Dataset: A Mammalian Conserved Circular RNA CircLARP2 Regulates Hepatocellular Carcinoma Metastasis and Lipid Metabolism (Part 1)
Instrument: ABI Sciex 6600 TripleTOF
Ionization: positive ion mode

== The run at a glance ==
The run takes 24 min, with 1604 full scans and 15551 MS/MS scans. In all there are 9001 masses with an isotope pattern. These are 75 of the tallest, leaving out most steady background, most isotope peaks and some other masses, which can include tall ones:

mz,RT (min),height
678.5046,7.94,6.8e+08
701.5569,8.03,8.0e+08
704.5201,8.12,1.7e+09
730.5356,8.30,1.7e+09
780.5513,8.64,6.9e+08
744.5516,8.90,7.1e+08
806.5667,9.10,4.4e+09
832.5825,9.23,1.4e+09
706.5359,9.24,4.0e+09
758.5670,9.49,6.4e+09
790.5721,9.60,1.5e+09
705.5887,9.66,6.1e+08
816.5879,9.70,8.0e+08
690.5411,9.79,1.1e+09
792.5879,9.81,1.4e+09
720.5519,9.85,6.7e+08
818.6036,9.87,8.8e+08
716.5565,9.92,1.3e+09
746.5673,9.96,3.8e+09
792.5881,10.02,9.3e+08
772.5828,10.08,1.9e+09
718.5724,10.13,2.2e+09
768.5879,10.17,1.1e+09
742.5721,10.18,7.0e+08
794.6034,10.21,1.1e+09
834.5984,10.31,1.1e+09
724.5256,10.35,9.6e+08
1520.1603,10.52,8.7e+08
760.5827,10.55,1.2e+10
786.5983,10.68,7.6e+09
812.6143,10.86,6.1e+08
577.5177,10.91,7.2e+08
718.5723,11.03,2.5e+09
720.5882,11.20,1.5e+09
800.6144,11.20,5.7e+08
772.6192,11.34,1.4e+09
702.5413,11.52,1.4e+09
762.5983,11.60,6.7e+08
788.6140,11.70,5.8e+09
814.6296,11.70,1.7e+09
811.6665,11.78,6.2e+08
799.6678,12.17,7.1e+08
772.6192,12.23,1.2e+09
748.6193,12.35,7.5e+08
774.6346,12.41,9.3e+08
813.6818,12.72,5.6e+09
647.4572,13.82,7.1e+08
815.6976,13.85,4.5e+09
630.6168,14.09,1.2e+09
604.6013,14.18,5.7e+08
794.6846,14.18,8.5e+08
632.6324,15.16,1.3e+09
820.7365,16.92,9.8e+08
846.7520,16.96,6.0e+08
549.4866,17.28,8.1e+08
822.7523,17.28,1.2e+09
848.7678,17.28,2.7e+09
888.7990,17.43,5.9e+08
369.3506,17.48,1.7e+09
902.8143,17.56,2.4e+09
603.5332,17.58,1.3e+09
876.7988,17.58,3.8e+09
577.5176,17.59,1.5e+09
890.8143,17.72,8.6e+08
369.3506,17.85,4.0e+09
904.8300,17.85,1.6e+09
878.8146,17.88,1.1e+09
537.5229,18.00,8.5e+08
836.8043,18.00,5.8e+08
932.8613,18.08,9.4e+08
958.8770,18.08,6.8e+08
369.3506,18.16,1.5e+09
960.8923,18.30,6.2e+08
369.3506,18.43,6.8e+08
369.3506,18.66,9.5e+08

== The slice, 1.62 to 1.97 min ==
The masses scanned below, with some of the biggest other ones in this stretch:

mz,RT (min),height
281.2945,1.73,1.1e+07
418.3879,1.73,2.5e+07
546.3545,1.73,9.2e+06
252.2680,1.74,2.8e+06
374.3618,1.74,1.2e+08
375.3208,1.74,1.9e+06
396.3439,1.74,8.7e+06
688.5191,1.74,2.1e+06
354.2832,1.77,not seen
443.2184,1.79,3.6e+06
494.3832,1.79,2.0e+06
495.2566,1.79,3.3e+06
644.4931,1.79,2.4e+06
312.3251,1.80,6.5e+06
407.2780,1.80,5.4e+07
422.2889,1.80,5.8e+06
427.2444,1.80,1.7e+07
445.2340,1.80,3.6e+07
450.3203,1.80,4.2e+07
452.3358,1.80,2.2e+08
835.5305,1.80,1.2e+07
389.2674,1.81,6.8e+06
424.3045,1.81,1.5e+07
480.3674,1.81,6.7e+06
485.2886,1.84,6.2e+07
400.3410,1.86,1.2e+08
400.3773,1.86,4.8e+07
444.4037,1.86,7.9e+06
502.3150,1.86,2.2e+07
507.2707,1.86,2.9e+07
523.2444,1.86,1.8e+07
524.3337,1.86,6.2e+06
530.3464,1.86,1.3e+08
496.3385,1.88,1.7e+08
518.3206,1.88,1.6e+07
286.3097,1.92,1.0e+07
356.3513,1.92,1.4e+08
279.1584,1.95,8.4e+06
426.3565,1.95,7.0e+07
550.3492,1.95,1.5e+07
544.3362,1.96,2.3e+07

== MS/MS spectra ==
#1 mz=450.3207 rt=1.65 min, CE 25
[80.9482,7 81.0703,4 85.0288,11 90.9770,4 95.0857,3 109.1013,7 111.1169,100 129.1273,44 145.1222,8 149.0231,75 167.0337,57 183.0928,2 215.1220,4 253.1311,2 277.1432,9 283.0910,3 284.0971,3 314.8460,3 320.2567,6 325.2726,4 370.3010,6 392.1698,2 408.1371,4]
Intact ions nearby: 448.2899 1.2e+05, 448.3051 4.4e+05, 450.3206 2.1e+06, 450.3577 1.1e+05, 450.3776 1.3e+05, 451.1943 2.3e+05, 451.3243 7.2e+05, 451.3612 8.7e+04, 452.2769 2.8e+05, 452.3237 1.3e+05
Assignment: Ion formula C26H44NO5+; adduct and structure open. Estimated probability 0.98.

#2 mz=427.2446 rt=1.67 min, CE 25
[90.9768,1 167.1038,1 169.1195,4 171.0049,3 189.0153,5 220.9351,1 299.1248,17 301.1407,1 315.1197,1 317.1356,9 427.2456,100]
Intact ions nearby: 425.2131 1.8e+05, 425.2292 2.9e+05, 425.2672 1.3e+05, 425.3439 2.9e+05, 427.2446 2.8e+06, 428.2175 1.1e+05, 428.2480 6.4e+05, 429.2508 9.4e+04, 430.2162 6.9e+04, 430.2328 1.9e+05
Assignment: C24H36NaO5+; most likely C24H36O5 as [M+Na]+. No structure assigned. Estimated probability 0.79.

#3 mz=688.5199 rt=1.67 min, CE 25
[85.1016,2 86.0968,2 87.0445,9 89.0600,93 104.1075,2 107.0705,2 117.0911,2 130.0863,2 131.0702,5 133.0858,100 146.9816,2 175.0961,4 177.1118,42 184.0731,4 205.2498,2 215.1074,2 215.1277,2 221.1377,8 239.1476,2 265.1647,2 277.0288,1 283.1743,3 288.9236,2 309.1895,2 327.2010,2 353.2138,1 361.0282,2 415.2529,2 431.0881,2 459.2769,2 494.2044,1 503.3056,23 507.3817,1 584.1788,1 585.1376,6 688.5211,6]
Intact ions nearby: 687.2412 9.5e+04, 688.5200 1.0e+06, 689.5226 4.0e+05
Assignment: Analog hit: Polidocanol | CCCCCCCCCCCCOCCOCCOCCOCCOCCOCCOCCOCCOCCO | [M+NH4]+ | delta +88.0524 | +C4H8O2. Ion C34H74NO12+, neutral C34H70O12. The scaffold is a hypothesis.

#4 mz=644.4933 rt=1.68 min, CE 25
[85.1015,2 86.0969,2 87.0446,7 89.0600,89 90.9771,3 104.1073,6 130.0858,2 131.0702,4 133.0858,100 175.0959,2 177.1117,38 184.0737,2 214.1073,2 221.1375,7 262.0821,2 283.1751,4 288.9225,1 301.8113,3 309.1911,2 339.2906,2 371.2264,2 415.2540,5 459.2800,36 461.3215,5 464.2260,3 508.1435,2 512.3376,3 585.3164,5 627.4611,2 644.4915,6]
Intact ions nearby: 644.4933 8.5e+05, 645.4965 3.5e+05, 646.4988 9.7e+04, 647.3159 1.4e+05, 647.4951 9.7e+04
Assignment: Fragments: 133.0858 C6H13O3+, 89.0600 C4H9O2+. C32H70NO11+; most likely C32H66O11 as [M+NH4]+. No structure assigned. Estimated probability 0.89. Likely class: Organooxygen compounds.
Candidates for C32H66O11 [M+NH4]+, with the chance of each: 0.37 CCCCCCCCCCCCOCCOCCOCCOCCOCCOCCOCCOCCOCCOCCO; 0.06 CC(C)CC(C)CC(CC(C)C)OCCOCCOCCOCCOCCOCCOCCOCCOCCOCCO; 0.04 CCCCCCCCCCC(C)OCCOCCOCCOCCOCCOCCOCCOCCOCCOCCO (in silico); 0.53 something else

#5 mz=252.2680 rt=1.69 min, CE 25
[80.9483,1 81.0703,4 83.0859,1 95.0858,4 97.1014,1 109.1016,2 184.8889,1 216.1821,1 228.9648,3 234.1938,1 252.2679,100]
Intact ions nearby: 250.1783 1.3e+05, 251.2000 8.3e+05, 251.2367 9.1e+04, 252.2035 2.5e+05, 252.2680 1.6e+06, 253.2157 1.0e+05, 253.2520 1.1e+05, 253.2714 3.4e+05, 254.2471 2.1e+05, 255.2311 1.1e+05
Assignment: Ion formula C17H34N+; adduct and structure open. Estimated probability 0.99.

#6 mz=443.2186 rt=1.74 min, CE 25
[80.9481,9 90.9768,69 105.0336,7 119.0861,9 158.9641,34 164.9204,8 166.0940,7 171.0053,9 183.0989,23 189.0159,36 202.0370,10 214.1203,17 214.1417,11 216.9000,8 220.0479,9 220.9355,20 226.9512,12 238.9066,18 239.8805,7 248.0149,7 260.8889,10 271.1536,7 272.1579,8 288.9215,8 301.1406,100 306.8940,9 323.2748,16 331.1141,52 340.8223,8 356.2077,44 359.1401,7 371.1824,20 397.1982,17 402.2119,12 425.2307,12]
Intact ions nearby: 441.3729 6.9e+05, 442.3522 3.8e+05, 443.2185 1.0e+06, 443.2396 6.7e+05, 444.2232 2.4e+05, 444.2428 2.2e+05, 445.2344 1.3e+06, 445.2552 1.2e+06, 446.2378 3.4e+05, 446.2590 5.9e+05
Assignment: Comes out with scan 2, and the two masses fit one molecule, C24H36O5, as [M+Na]+ there and [M+K]+ here. That would make the ion C24H36KO5+.

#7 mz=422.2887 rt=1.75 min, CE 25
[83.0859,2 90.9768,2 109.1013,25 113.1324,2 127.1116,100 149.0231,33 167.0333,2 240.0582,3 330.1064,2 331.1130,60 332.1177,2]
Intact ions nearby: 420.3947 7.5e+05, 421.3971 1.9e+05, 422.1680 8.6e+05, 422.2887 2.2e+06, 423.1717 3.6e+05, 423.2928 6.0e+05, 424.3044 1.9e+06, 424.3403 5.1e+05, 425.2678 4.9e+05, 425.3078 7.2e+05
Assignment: Comes out with scan 2, and the two masses fit one molecule, C24H36O5, as [M+Na]+ there and [M+NH4]+ here. The ion is then C24H40NO5+.

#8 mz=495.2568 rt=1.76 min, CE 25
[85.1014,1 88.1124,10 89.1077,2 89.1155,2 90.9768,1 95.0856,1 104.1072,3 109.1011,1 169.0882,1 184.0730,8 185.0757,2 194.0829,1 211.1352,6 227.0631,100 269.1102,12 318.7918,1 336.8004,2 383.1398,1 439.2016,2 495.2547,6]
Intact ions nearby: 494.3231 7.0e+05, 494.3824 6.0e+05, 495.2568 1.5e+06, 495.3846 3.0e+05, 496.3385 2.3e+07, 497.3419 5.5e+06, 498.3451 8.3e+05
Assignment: Tentative composition C25H36N4NaO5+. The call may need more than this one scan. Estimated probability 0.54.

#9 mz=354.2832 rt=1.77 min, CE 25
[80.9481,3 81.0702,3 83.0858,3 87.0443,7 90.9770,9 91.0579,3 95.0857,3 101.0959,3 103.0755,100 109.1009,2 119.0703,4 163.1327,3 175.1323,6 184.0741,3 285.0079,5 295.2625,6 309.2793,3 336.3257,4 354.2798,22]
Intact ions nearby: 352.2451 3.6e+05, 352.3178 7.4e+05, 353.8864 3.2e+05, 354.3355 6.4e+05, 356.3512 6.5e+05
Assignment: Tentative composition C17H40NO6+. Estimated probability 0.67.
Candidates for C17H36O6 [M+NH4]+, with the chance of each: 0.33 CCCCOCCOCCOCOCCOCCOCCCC; 0.67 something else

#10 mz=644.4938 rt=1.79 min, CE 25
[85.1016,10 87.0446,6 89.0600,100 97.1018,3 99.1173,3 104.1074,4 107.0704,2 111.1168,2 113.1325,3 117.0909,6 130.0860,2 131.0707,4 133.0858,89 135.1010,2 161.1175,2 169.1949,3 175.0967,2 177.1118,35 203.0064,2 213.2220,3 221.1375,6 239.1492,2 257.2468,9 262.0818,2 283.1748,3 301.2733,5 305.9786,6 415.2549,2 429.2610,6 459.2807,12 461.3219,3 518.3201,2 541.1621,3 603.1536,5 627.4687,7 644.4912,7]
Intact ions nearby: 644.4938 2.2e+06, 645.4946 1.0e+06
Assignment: Level 3: related to the [M+NH4]+ ion of Polidocanol, CCCCCCCCCCCCOCCOCCOCCOCCOCCOCCOCCOCCOCCO, with +C2H4O (+44.0262 Da). That gives C32H66O11 ([M+NH4]+). The scaffold is a hypothesis.

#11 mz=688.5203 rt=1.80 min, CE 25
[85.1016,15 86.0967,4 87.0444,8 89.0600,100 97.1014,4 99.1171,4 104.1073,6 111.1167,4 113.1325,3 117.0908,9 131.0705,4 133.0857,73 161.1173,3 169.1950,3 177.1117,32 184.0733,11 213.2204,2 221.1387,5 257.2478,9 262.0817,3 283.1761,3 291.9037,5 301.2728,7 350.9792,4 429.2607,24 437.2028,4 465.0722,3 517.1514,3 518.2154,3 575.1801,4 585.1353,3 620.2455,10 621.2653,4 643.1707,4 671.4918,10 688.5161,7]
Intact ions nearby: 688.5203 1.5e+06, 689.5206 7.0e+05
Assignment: Ion formula C34H74NO12+; adduct and structure open. Estimated probability 0.98. Likely class: Organooxygen compounds.

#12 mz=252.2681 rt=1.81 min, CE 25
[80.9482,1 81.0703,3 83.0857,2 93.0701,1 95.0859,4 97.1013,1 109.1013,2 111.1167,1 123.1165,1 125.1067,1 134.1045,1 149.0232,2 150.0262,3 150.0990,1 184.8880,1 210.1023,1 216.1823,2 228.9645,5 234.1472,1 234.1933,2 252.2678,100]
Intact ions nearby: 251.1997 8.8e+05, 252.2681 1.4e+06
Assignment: Fragments: 123.1165 C9H15+, 109.1013 C8H13+, 97.1013 C7H13+, 95.0859 C7H11+, 83.0857 C6H11+, 81.0703 C6H9+. Ion formula C17H34N+; adduct and structure open.

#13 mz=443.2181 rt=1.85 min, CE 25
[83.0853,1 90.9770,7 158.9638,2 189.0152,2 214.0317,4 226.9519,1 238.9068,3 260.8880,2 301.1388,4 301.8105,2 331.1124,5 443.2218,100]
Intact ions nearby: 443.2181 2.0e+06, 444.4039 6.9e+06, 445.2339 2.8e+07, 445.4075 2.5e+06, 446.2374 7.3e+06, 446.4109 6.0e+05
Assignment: Elutes with scan 2, and together they fit one molecule, C24H36O5, as [M+Na]+ there and [M+K]+ here. The ion is then C24H36KO5+.

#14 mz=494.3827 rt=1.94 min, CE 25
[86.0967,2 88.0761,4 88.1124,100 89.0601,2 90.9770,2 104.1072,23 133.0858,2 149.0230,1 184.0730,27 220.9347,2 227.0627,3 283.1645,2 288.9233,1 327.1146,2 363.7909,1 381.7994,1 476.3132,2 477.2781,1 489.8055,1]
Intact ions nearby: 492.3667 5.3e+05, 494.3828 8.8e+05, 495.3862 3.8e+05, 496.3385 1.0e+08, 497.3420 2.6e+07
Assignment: Formula only (level 4): ion C29H52NO5+; adduct uncertain.

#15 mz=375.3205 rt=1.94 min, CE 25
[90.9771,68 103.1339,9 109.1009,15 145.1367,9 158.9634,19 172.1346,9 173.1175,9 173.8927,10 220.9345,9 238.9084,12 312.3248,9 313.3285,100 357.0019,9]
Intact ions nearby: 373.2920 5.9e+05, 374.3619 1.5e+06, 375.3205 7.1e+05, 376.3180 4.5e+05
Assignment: Low-mass fragments fit 173.1175 C9H17O3+, 109.1009 C8H13+.

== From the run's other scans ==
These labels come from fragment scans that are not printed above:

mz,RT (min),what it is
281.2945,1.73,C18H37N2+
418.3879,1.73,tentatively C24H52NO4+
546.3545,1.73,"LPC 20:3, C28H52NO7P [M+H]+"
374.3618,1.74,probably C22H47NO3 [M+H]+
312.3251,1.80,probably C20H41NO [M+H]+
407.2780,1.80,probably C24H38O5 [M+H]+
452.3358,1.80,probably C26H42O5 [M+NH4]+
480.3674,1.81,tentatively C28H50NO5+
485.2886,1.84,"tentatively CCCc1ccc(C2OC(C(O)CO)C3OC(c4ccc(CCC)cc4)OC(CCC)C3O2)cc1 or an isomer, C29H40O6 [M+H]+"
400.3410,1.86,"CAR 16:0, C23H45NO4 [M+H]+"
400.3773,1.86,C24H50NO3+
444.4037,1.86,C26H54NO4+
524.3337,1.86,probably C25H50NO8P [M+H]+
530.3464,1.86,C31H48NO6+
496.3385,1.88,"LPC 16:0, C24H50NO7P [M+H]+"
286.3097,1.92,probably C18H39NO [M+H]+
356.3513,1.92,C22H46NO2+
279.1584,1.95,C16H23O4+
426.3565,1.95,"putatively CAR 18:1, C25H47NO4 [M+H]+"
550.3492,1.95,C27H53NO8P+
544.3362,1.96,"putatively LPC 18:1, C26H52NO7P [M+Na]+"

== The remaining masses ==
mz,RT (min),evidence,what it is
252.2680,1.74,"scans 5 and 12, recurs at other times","C17H34N+ (perhaps background, or a peak's tail)"
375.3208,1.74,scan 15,unassigned
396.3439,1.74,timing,probably [M+Na]+ of the molecule that gives 374.3618 (C22H47NO3)
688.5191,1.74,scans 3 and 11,probably C34H70O12 [M+NH4]+
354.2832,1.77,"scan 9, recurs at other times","tentatively C17H40NO6+ (not in the survey scan, so doubtful) (perhaps background, or a peak's tail)"
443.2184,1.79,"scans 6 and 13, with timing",probably [M+K]+ of the molecule that gives 427.2444 (C24H36O5)
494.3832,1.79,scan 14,C29H52NO5+
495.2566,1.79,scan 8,tentatively C25H36N4NaO5+
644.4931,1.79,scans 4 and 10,probably C32H66O11 [M+NH4]+
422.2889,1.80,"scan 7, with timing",probably [M+NH4]+ of the molecule that gives 427.2444 (C24H36O5)
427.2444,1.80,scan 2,probably C24H36O5 [M+Na]+
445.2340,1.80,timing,probably [M+K]+ of the molecule that gives 407.2780 (C24H38O5)
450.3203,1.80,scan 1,C26H44NO5+
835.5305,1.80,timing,probably [2M+Na]+ of the molecule that gives 407.2780 (C24H38O5)
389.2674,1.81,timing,probably [M+H-H2O]+ of the molecule that gives 407.2780 (C24H38O5)
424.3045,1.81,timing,probably [M+NH4]+ of the molecule that gives 407.2780 (C24H38O5)
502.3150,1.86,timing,probably [M+NH4]+ of the molecule that gives 485.2886 (C29H40O6)
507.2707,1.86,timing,probably [M+Na]+ of the molecule that gives 485.2886 (C29H40O6)
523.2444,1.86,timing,probably [M+K]+ of the molecule that gives 485.2886 (C29H40O6)
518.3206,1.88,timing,probably [M+Na]+ of the molecule that gives 496.3385 (LPC 16:0)

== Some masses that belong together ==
- At 1.74 min, 2 masses probably come from one molecule, C22H47NO3: 374.3618 [M+H]+ and 396.3439 [M+Na]+.
- At 1.80 min, 3 masses probably come from one molecule, C24H36O5: 427.2444 [M+Na]+, 422.2889 [M+NH4]+ and 443.2184 [M+K]+.
- At 1.80 min, 5 masses probably come from one molecule, C24H38O5: 407.2780 [M+H]+, 424.3045 [M+NH4]+, 445.2340 [M+K]+, 389.2674 [M+H-H2O]+ and 835.5305 [2M+Na]+.
- At 1.84 min, 4 masses probably come from one molecule, tentatively CCCc1ccc(C2OC(C(O)CO)C3OC(c4ccc(CCC)cc4)OC(CCC)C3O2)cc1 or an isomer (C29H40O6): 485.2886 [M+H]+, 507.2707 [M+Na]+, 502.3150 [M+NH4]+ and 523.2444 [M+K]+.
- At 1.88 min, 2 masses probably come from one molecule, LPC 16:0 (C24H50NO7P): 496.3385 [M+H]+ and 518.3206 [M+Na]+.